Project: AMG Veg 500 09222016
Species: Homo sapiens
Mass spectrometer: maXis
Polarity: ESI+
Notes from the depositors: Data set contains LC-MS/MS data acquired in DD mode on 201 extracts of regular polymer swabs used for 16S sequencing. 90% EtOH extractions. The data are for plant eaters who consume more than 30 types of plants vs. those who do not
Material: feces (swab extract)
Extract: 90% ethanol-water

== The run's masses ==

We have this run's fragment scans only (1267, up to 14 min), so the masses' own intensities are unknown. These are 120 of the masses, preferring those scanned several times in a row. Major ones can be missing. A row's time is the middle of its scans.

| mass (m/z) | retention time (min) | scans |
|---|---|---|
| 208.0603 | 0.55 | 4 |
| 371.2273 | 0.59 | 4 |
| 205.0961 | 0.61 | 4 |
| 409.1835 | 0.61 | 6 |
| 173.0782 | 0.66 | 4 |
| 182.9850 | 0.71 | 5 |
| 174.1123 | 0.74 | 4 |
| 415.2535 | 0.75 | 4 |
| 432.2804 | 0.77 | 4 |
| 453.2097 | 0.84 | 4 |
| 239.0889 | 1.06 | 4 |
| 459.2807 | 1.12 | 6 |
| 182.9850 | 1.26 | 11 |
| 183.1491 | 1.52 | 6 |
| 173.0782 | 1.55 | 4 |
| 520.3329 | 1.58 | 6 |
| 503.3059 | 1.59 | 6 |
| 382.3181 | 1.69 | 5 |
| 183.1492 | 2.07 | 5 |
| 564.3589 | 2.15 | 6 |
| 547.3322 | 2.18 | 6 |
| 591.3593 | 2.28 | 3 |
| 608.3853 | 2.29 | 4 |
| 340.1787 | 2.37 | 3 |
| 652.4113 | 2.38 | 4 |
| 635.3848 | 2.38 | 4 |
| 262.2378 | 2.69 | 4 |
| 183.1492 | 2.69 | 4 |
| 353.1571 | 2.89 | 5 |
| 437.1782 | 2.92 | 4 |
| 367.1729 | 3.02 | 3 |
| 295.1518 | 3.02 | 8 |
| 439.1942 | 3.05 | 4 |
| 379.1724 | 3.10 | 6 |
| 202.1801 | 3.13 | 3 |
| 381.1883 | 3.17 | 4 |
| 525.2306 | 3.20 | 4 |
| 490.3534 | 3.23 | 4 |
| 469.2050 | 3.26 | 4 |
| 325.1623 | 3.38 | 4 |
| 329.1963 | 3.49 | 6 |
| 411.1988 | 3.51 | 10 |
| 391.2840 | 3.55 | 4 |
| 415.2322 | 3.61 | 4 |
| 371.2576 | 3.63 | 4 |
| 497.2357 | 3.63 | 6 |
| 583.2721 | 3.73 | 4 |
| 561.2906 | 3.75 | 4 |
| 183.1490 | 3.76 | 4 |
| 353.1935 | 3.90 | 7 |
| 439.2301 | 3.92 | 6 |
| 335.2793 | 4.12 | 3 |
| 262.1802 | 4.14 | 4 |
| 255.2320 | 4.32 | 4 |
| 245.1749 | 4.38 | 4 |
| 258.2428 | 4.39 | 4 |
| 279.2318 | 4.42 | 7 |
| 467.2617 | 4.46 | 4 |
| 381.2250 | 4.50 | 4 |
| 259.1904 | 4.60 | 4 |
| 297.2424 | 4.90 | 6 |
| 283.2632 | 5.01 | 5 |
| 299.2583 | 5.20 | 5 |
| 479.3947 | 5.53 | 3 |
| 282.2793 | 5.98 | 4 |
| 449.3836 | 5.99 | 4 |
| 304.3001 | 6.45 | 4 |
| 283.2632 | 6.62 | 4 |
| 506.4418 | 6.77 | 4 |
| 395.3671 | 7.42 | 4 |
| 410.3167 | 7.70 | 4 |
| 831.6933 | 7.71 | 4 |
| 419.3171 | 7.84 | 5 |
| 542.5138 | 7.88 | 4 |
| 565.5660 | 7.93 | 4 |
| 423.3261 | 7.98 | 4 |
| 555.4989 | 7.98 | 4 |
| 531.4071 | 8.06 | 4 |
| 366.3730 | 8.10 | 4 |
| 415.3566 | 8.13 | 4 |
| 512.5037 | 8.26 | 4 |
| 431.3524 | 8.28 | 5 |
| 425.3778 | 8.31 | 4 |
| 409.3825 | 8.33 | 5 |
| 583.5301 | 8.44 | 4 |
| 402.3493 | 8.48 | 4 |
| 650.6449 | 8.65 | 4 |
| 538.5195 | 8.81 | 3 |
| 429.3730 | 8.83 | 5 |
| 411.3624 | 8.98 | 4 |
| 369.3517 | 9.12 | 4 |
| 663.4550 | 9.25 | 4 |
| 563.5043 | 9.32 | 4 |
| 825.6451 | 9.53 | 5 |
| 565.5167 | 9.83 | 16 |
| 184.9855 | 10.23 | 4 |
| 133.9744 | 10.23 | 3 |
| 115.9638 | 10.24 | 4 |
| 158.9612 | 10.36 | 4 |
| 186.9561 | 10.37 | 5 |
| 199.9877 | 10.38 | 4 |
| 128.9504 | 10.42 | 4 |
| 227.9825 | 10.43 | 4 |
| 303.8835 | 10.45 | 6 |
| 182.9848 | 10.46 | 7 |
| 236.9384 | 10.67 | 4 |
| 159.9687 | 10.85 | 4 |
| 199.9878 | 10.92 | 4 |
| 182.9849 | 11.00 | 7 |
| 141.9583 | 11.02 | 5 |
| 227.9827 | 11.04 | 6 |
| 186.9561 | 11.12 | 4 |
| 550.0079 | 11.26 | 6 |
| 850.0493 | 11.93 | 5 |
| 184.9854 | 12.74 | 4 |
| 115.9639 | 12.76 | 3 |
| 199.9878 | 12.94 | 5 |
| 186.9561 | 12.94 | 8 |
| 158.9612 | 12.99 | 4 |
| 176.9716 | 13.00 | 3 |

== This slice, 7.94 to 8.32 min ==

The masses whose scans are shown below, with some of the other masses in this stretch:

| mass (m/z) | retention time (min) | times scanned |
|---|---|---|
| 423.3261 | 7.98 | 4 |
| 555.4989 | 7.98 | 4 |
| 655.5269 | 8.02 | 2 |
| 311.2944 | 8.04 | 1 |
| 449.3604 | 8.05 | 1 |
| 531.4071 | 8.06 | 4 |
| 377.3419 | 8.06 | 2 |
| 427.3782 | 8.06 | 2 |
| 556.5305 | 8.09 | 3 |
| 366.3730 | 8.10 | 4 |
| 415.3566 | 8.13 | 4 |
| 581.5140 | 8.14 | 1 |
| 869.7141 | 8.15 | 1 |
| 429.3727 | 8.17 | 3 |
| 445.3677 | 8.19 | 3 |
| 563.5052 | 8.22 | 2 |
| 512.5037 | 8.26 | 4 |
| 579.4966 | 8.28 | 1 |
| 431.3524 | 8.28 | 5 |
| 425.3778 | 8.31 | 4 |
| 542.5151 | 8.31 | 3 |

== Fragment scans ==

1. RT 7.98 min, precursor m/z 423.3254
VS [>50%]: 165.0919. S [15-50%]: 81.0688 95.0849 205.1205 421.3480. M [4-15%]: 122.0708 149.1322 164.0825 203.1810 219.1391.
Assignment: Ion formula C29H43O2+; adduct and structure open. A better scan would help confirm this.

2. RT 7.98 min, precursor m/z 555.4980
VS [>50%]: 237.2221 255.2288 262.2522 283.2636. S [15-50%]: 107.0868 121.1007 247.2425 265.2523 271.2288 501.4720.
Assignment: Ion formula probably C34H67O5+.

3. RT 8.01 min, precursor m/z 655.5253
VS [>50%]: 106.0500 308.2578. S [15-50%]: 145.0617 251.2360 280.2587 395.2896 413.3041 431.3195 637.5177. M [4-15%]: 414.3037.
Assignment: Ion C37H71N2O7+, likely [M+H]+ of C37H70N2O7; structure open. Class: Carboxylic acids and derivatives. A better scan would help confirm this.
Assigned peaks: m/z 395.2896 C22H39N2O4+; m/z 308.2578 C19H34NO2+; m/z 251.2360 C17H31O+; m/z 106.0500 C3H8NO3+

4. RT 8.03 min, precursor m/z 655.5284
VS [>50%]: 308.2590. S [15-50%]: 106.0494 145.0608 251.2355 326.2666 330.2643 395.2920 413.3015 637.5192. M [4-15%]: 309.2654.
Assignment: Ion C37H71N2O7+, likely [M+H]+ of C37H70N2O7; structure open. Class: Carboxylic acids and derivatives.
Assigned peaks: m/z 413.3015 C22H41N2O5+; m/z 330.2643 C18H36NO4+; m/z 308.2590 C19H34NO2+; m/z 251.2355 C17H31O+; m/z 145.0608 C5H9N2O3+; m/z 106.0494 C3H8NO3+

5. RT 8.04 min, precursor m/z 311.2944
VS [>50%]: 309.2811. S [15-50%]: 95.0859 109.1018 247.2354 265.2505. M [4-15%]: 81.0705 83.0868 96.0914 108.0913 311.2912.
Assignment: Ion formula probably C20H39O2+.

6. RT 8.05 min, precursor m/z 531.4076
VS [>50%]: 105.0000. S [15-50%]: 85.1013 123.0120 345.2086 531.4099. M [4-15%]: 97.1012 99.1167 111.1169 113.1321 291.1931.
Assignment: C30H58O5S, [M+H]+: CCCCCCCCCCCCOC(=O)CCSCCC(=O)OCCCCCCC(O)CCCCC or an isomer (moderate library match). Chain isomers are possible.
Assigned peaks: m/z 531.4099 C30H59O5S+ precursor; m/z 345.2086 C18H33O4S+; m/z 113.1321 C8H17+; m/z 111.1169 C8H15+; m/z 105.0000 C3H5O2S+; m/z 99.1167 C7H15+; m/z 97.1012 C7H13+; m/z 85.1013 C6H13+

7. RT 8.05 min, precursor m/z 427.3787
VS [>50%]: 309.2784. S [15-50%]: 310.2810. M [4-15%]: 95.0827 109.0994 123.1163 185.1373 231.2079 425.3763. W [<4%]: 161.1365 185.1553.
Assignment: Ion C26H51O4+, likely [M+H]+ of C26H50O4; structure open.
Possible structures for C26H50O4 [M+H]+ (probability): 2-(2-butoxyethoxy)ethyl (Z)-octadec-9-enoate, CCCCCCCCC=CCCCCCCCC(=O)OCCOCCOCCCC: 0.22; CCCCCCCCC=CCCCCCCCC(=O)OCCOCC(C)OCCC (in silico): 0.04; something else: 0.74
Assigned peaks: m/z 309.2784 C20H37O2+; m/z 123.1163 C9H15+

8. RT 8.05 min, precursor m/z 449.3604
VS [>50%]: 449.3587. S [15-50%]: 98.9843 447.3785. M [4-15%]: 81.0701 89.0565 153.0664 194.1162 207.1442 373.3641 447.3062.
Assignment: Comes out with scan 7, and together they fit one molecule, C26H50O4, as [M+H]+ there and [M+Na]+ here. The ion is then C26H50NaO4+.

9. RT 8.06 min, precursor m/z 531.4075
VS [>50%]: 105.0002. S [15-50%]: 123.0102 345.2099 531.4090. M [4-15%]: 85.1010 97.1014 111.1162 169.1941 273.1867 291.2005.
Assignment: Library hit: CCCCCCCCCCCCOC(=O)CCSCCC(=O)OCCCCCCC(O)CCCCC; C30H58O5S; [M+H]+. Branching and double-bond position are not determined by this spectrum. Class: Organic acids and derivatives / Carboxylic acids and derivatives.
Assigned peaks: m/z 531.4090 C30H59O5S+ precursor; m/z 345.2099 C18H33O4S+; m/z 273.1867 C15H29O2S+; m/z 169.1941 C12H25+; m/z 123.0102 C3H7O3S+; m/z 111.1162 C8H15+; m/z 105.0002 C3H5O2S+; m/z 97.1014 C7H13+; m/z 85.1010 C6H13+

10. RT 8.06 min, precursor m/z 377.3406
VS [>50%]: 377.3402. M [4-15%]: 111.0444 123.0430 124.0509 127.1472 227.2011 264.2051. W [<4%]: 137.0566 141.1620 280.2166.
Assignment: Ion formula probably C25H45O2+.
Possible structures for C25H44O2 [M+H]+ (probability): 5-Nonadecylresorcinol, CCCCCCCCCCCCCCCCCCCc1cc(O)cc(O)c1: 0.32; 4-nonadecoxyphenol, CCCCCCCCCCCCCCCCCCCOc1ccc(O)cc1: 0.09; something else: 0.59
Assigned peaks: m/z 377.3402 C25H45O2+ precursor; m/z 227.2011 C14H27O2+; m/z 127.1472 C9H19+; m/z 124.0509 C7H8O2+•; m/z 123.0430 C7H7O2+; m/z 111.0444 C6H7O2+

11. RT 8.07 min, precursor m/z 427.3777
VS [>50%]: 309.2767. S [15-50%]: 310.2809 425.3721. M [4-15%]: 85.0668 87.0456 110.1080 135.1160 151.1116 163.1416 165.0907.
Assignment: Ion formula probably C26H51O4+.

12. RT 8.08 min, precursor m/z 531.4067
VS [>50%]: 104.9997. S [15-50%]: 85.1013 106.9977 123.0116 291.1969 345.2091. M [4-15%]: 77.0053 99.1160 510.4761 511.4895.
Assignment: Ion C30H59O5S+, likely [M+H]+ of C30H58O5S; structure open. Class: Carboxylic acids and derivatives.
Possible structures for C30H58O5S [M+H]+ (probability): Didodecyl 3,3'-sulphinylbispropionate, CCCCCCCCCCCCOC(=O)CC[S+]([O-])CCC(=O)OCCCCCCCCCCCC: 0.21; CCCCCCCCCCCCOC(=O)CCSCCC(=O)OCCCCCCC(O)CCCCC: 0.12; something else: 0.67
Assigned peaks: m/z 345.2091 C18H33O4S+; m/z 123.0116 C3H7O3S+; m/z 106.9977 C2H3O5+; m/z 104.9997 C3H5O2S+; m/z 99.1160 C7H15+; m/z 85.1013 C6H13+; m/z 77.0053 C2H5OS+

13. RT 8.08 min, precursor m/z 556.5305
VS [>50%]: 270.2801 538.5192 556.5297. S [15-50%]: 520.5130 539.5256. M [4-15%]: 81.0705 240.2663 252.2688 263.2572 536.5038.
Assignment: Ion C34H70NO4+, likely [M+H]+ of C34H69NO4; structure open. Class: Sphingolipids.
Assigned peaks: m/z 556.5297 C34H70NO4+ precursor; m/z 538.5192 C34H68NO3+ (H2O lost); m/z 270.2801 C17H36NO+; m/z 252.2688 C17H34N+; m/z 81.0705 C6H9+

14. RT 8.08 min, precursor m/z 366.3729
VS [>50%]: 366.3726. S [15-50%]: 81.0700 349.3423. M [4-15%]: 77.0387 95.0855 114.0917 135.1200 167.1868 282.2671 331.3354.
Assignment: Ion formula probably C24H48NO+.

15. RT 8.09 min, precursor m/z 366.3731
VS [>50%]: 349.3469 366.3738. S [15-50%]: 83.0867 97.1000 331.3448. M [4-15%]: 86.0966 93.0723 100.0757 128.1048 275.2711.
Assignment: Probably FA 24:1 amide, C24H47NO, as [M+H]+.

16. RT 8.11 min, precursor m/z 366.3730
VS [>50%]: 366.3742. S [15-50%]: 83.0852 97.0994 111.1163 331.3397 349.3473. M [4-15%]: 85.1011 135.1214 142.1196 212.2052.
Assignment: Tentatively the lipid FA 24:1 amide (C24H47NO, [M+H]+).

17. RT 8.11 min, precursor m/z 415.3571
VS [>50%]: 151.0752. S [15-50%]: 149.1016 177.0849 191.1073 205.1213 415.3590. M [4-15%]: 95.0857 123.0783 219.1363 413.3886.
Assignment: Ion C28H47O2+, likely [M+H]+ of C28H46O2; structure open. Class: Prenol lipids.
Possible structures for C28H46O2 [M+H]+ (probability): CC(=CCCC1(C)CCc2cc(O)c(C)c(C)c2O1)CCCC(C)CCCC(C)C: 0.19; CC(=CCCC(C)CCCC1(C)CCc2cc(O)c(C)c(C)c2O1)CCCC(C)C: 0.17; CC(C)=CCCC(C)CCCC(C)CCCC1(C)CCc2cc(O)c(C)c(C)c2O1: 0.11; CC(=CCCC(C)CCCC1(C)CCc2c(C)c(O)cc(C)c2O1)CCCC(C)C: 0.06; CC(=CCCC1(C)CCc2c(C)c(O)cc(C)c2O1)CCCC(C)CCCC(C)C: 0.04; something else: 0.43
Assigned peaks: m/z 415.3590 C28H47O2+ precursor; m/z 205.1213 C13H17O2+; m/z 191.1073 C12H15O2+; m/z 151.0752 C9H11O2+; m/z 95.0857 C7H11+

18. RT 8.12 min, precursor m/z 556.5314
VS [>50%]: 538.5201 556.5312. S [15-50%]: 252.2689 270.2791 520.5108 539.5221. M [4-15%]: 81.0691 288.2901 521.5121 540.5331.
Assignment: Ion C34H70NO4+, likely [M+H]+ of C34H69NO4; structure open. Class: Sphingolipids.
Assigned peaks: m/z 556.5312 C34H70NO4+ precursor; m/z 538.5201 C34H68NO3+ (H2O lost); m/z 288.2901 C17H38NO2+; m/z 270.2791 C17H36NO+; m/z 252.2689 C17H34N+; m/z 81.0691 C6H9+

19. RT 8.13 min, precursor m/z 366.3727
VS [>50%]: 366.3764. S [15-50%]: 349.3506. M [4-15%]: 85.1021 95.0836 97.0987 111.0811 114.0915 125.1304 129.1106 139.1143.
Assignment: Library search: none. Formula: undetermined. Small ions: 114.0915 C6H12NO+.

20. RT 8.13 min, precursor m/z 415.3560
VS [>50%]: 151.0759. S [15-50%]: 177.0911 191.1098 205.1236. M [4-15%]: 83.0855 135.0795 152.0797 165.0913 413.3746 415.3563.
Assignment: Ion formula probably C28H47O2+. Class: Prenol lipids.
Possible structures for C28H46O2 [M+H]+ (probability): CC(=CCCC(C)CCCC1(C)CCc2cc(O)c(C)c(C)c2O1)CCCC(C)C: 0.15; CC(=CCCC1(C)CCc2cc(O)c(C)c(C)c2O1)CCCC(C)CCCC(C)C: 0.07; CC(C)=CCCC(C)CCCC(C)CCCC1(C)CCc2cc(O)c(C)c(C)c2O1: 0.07; CC(=CCCC1(C)CCc2c(C)c(O)cc(C)c2O1)CCCC(C)CCCC(C)C: 0.07; CC(=CCCC(C)CCCC1(C)CCc2c(C)c(O)cc(C)c2O1)CCCC(C)C: 0.06; something else: 0.58
Assigned peaks: m/z 415.3563 C28H47O2+ precursor; m/z 177.0911 C11H13O2+; m/z 165.0913 C10H13O2+; m/z 151.0759 C9H11O2+; m/z 135.0795 C9H11O+; m/z 83.0855 C6H11+

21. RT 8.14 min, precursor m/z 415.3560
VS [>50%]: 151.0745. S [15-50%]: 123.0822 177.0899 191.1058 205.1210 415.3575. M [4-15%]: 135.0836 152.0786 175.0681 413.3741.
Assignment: Ion formula probably C28H47O2+. Class: Prenol lipids.
Possible structures for C28H46O2 [M+H]+ (probability): CC(C)=CCCC(C)CCCC(C)CCCC1(C)CCc2cc(O)c(C)c(C)c2O1: 0.14; CC(=CCCC(C)CCCC1(C)CCc2cc(O)c(C)c(C)c2O1)CCCC(C)C: 0.11; CC(=CCCC1(C)CCc2cc(O)c(C)c(C)c2O1)CCCC(C)CCCC(C)C: 0.09; dehydro-gamma-tocopherol, Cc1c(O)cc2c(c1C)OC(C)(CCCC(C)CCCC(C)CCCC(C)C)C=C2: 0.09; CC(=CCCC(C)CCCC1(C)CCc2c(C)c(O)cc(C)c2O1)CCCC(C)C: 0.07; something else: 0.50
Assigned peaks: m/z 415.3575 C28H47O2+ precursor; m/z 191.1058 C12H15O2+; m/z 177.0899 C11H13O2+; m/z 151.0745 C9H11O2+

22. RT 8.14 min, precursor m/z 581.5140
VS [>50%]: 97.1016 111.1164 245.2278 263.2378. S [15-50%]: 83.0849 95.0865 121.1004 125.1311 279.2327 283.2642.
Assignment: Ion formula probably C36H69O5+.
Assigned peaks: m/z 283.2642 C18H35O2+; m/z 279.2327 C18H31O2+; m/z 263.2378 C18H31O+; m/z 121.1004 C9H13+; m/z 111.1164 C8H15+; m/z 97.1016 C7H13+; m/z 83.0849 C6H11+

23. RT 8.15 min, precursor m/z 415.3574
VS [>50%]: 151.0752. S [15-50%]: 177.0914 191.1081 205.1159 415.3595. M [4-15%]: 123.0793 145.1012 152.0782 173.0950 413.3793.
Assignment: Ion formula probably C28H47O2+. Class: Prenol lipids.
Possible structures for C28H46O2 [M+H]+ (probability): CC(C)=CCCC(C)CCCC(C)CCCC1(C)CCc2cc(O)c(C)c(C)c2O1: 0.14; CC(=CCCC1(C)CCc2cc(O)c(C)c(C)c2O1)CCCC(C)CCCC(C)C: 0.14; CC(=CCCC(C)CCCC1(C)CCc2cc(O)c(C)c(C)c2O1)CCCC(C)C: 0.12; CC(=CCCC(C)CCCC1(C)CCc2c(C)c(O)cc(C)c2O1)CCCC(C)C: 0.10; CC(=CCCC1(C)CCc2c(C)c(O)cc(C)c2O1)CCCC(C)CCCC(C)C: 0.10; something else: 0.40
Assigned peaks: m/z 415.3595 C28H47O2+ precursor; m/z 177.0914 C11H13O2+; m/z 173.0950 C12H13O+; m/z 151.0752 C9H11O2+; m/z 145.1012 C11H13+

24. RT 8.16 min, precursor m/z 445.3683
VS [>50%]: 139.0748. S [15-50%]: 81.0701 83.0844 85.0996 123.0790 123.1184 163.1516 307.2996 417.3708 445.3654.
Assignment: Ion formula probably C29H49O3+.

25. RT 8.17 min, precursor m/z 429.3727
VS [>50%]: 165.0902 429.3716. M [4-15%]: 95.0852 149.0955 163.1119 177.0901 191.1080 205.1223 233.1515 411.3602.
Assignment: Ion formula C29H49O2+; adduct and structure open. Class: Prenol lipids.
Assigned peaks: m/z 429.3716 C29H49O2+ precursor; m/z 411.3602 C29H47O+ (H2O lost); m/z 205.1223 C13H17O2+; m/z 177.0901 C11H13O2+; m/z 165.0902 C10H13O2+; m/z 163.1119 C11H15O+; m/z 149.0955 C10H13O+; m/z 95.0852 C7H11+

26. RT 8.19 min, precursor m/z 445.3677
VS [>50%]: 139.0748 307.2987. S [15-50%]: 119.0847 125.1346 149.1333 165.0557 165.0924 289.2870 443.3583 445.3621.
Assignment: Ion formula probably C29H49O3+.

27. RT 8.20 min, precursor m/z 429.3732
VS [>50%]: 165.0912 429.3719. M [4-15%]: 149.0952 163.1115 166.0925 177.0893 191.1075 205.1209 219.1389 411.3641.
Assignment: Ion formula C29H49O2+; adduct and structure open. Class: Prenol lipids.
Possible structures for C29H48O2 [M+H]+ (probability): Cc1c(C)c2c(c(C)c1O)CCC(C)(C=CCC(C)CCCC(C)CCCC(C)C)O2: 0.26; something else: 0.74
Assigned peaks: m/z 429.3719 C29H49O2+ precursor; m/z 165.0912 C10H13O2+; m/z 163.1115 C11H15O+; m/z 149.0952 C10H13O+

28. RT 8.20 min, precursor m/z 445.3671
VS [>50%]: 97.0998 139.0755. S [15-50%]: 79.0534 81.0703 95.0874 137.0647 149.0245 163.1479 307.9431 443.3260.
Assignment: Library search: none. Formula: undetermined. Small ions: 163.1479 C12H19+, 81.0703 C6H9+, 79.0534 C6H7+.

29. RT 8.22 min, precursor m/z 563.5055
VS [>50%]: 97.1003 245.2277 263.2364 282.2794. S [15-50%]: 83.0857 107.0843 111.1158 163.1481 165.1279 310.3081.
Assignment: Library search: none. Formula: undetermined. Small ions: 165.1279 C11H17O+, 163.1481 C12H19+, 97.1003 C7H13+, 83.0857 C6H11+.

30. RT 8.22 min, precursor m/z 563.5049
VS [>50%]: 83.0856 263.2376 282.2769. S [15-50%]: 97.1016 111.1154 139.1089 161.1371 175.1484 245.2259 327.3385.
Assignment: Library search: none. Formula: undetermined. Small ions: 97.1016 C7H13+, 83.0856 C6H11+.

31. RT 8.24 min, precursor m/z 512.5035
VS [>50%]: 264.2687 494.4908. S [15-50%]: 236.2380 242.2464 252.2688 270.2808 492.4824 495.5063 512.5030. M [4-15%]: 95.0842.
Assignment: Ion C32H66NO3+, likely [M+H]+ of C32H65NO3; structure open. Class: Sphingolipids.
Assigned peaks: m/z 512.5030 C32H66NO3+ precursor; m/z 494.4908 C32H64NO2+ (H2O lost); m/z 264.2687 C18H34N+; m/z 252.2688 C17H34N+; m/z 242.2464 C15H32NO+; m/z 236.2380 C16H30N+

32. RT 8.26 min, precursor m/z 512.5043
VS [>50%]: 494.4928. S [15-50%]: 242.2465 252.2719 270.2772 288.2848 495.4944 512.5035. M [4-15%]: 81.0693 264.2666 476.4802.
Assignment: Ion formula C32H66NO3+; adduct and structure open. A better scan would help confirm this.

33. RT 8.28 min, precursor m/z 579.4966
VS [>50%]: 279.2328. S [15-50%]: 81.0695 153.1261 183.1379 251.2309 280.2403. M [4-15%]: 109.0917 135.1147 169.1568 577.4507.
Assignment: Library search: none. Formula: undetermined. Small ions: 81.0695 C6H9+.

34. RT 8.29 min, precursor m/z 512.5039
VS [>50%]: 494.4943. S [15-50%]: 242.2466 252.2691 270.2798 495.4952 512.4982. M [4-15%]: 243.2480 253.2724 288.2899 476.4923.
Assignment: Ion C32H66NO3+, likely [M+H]+ of C32H65NO3; structure open. Class: Sphingolipids.
Assigned peaks: m/z 512.4982 C32H66NO3+ precursor; m/z 494.4943 C32H64NO2+ (H2O lost); m/z 288.2899 C17H38NO2+; m/z 270.2798 C17H36NO+; m/z 252.2691 C17H34N+; m/z 242.2466 C15H32NO+

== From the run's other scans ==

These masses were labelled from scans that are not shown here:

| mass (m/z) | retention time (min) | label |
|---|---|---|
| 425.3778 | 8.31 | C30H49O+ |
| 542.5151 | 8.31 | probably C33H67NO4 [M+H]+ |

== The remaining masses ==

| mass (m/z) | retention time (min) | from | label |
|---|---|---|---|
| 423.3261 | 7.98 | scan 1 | probably C29H43O2+ |
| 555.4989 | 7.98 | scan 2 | tentatively C34H67O5+ |
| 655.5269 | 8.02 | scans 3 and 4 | probably C37H70N2O7 [M+H]+ |
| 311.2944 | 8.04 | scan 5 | tentatively C20H39O2+ |
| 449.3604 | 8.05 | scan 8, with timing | probably [M+Na]+ of the molecule that gives 427.3782 (C26H50O4) |
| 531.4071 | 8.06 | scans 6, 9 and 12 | putatively CCCCCCCCCCCCOC(=O)CCSCCC(=O)OCCCCCCC(O)CCCCC or an isomer, C30H58O5S [M+H]+, usually a lab contaminant |
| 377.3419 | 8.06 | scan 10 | tentatively C25H45O2+ |
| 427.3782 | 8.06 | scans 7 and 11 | probably C26H50O4 [M+H]+ |
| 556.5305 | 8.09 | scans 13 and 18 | probably C34H69NO4 [M+H]+ |
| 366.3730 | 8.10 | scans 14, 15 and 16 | likely FA 24:1 amide, C24H47NO [M+H]+, usually a lab contaminant |
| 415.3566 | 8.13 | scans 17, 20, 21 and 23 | probably C28H46O2 [M+H]+ |
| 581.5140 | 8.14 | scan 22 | tentatively C36H69O5+ |
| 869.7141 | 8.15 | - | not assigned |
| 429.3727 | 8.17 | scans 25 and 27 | C29H49O2+ |
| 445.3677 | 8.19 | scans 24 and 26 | tentatively C29H49O3+ |
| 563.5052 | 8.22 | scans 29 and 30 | not assigned |
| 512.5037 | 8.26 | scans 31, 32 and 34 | probably C32H65NO3 [M+H]+ |
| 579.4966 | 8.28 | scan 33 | not assigned |
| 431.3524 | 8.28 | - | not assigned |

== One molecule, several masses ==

- At 8.06 min, 2 masses probably come from one molecule, C26H50O4: 427.3782 [M+H]+ and 449.3604 [M+Na]+.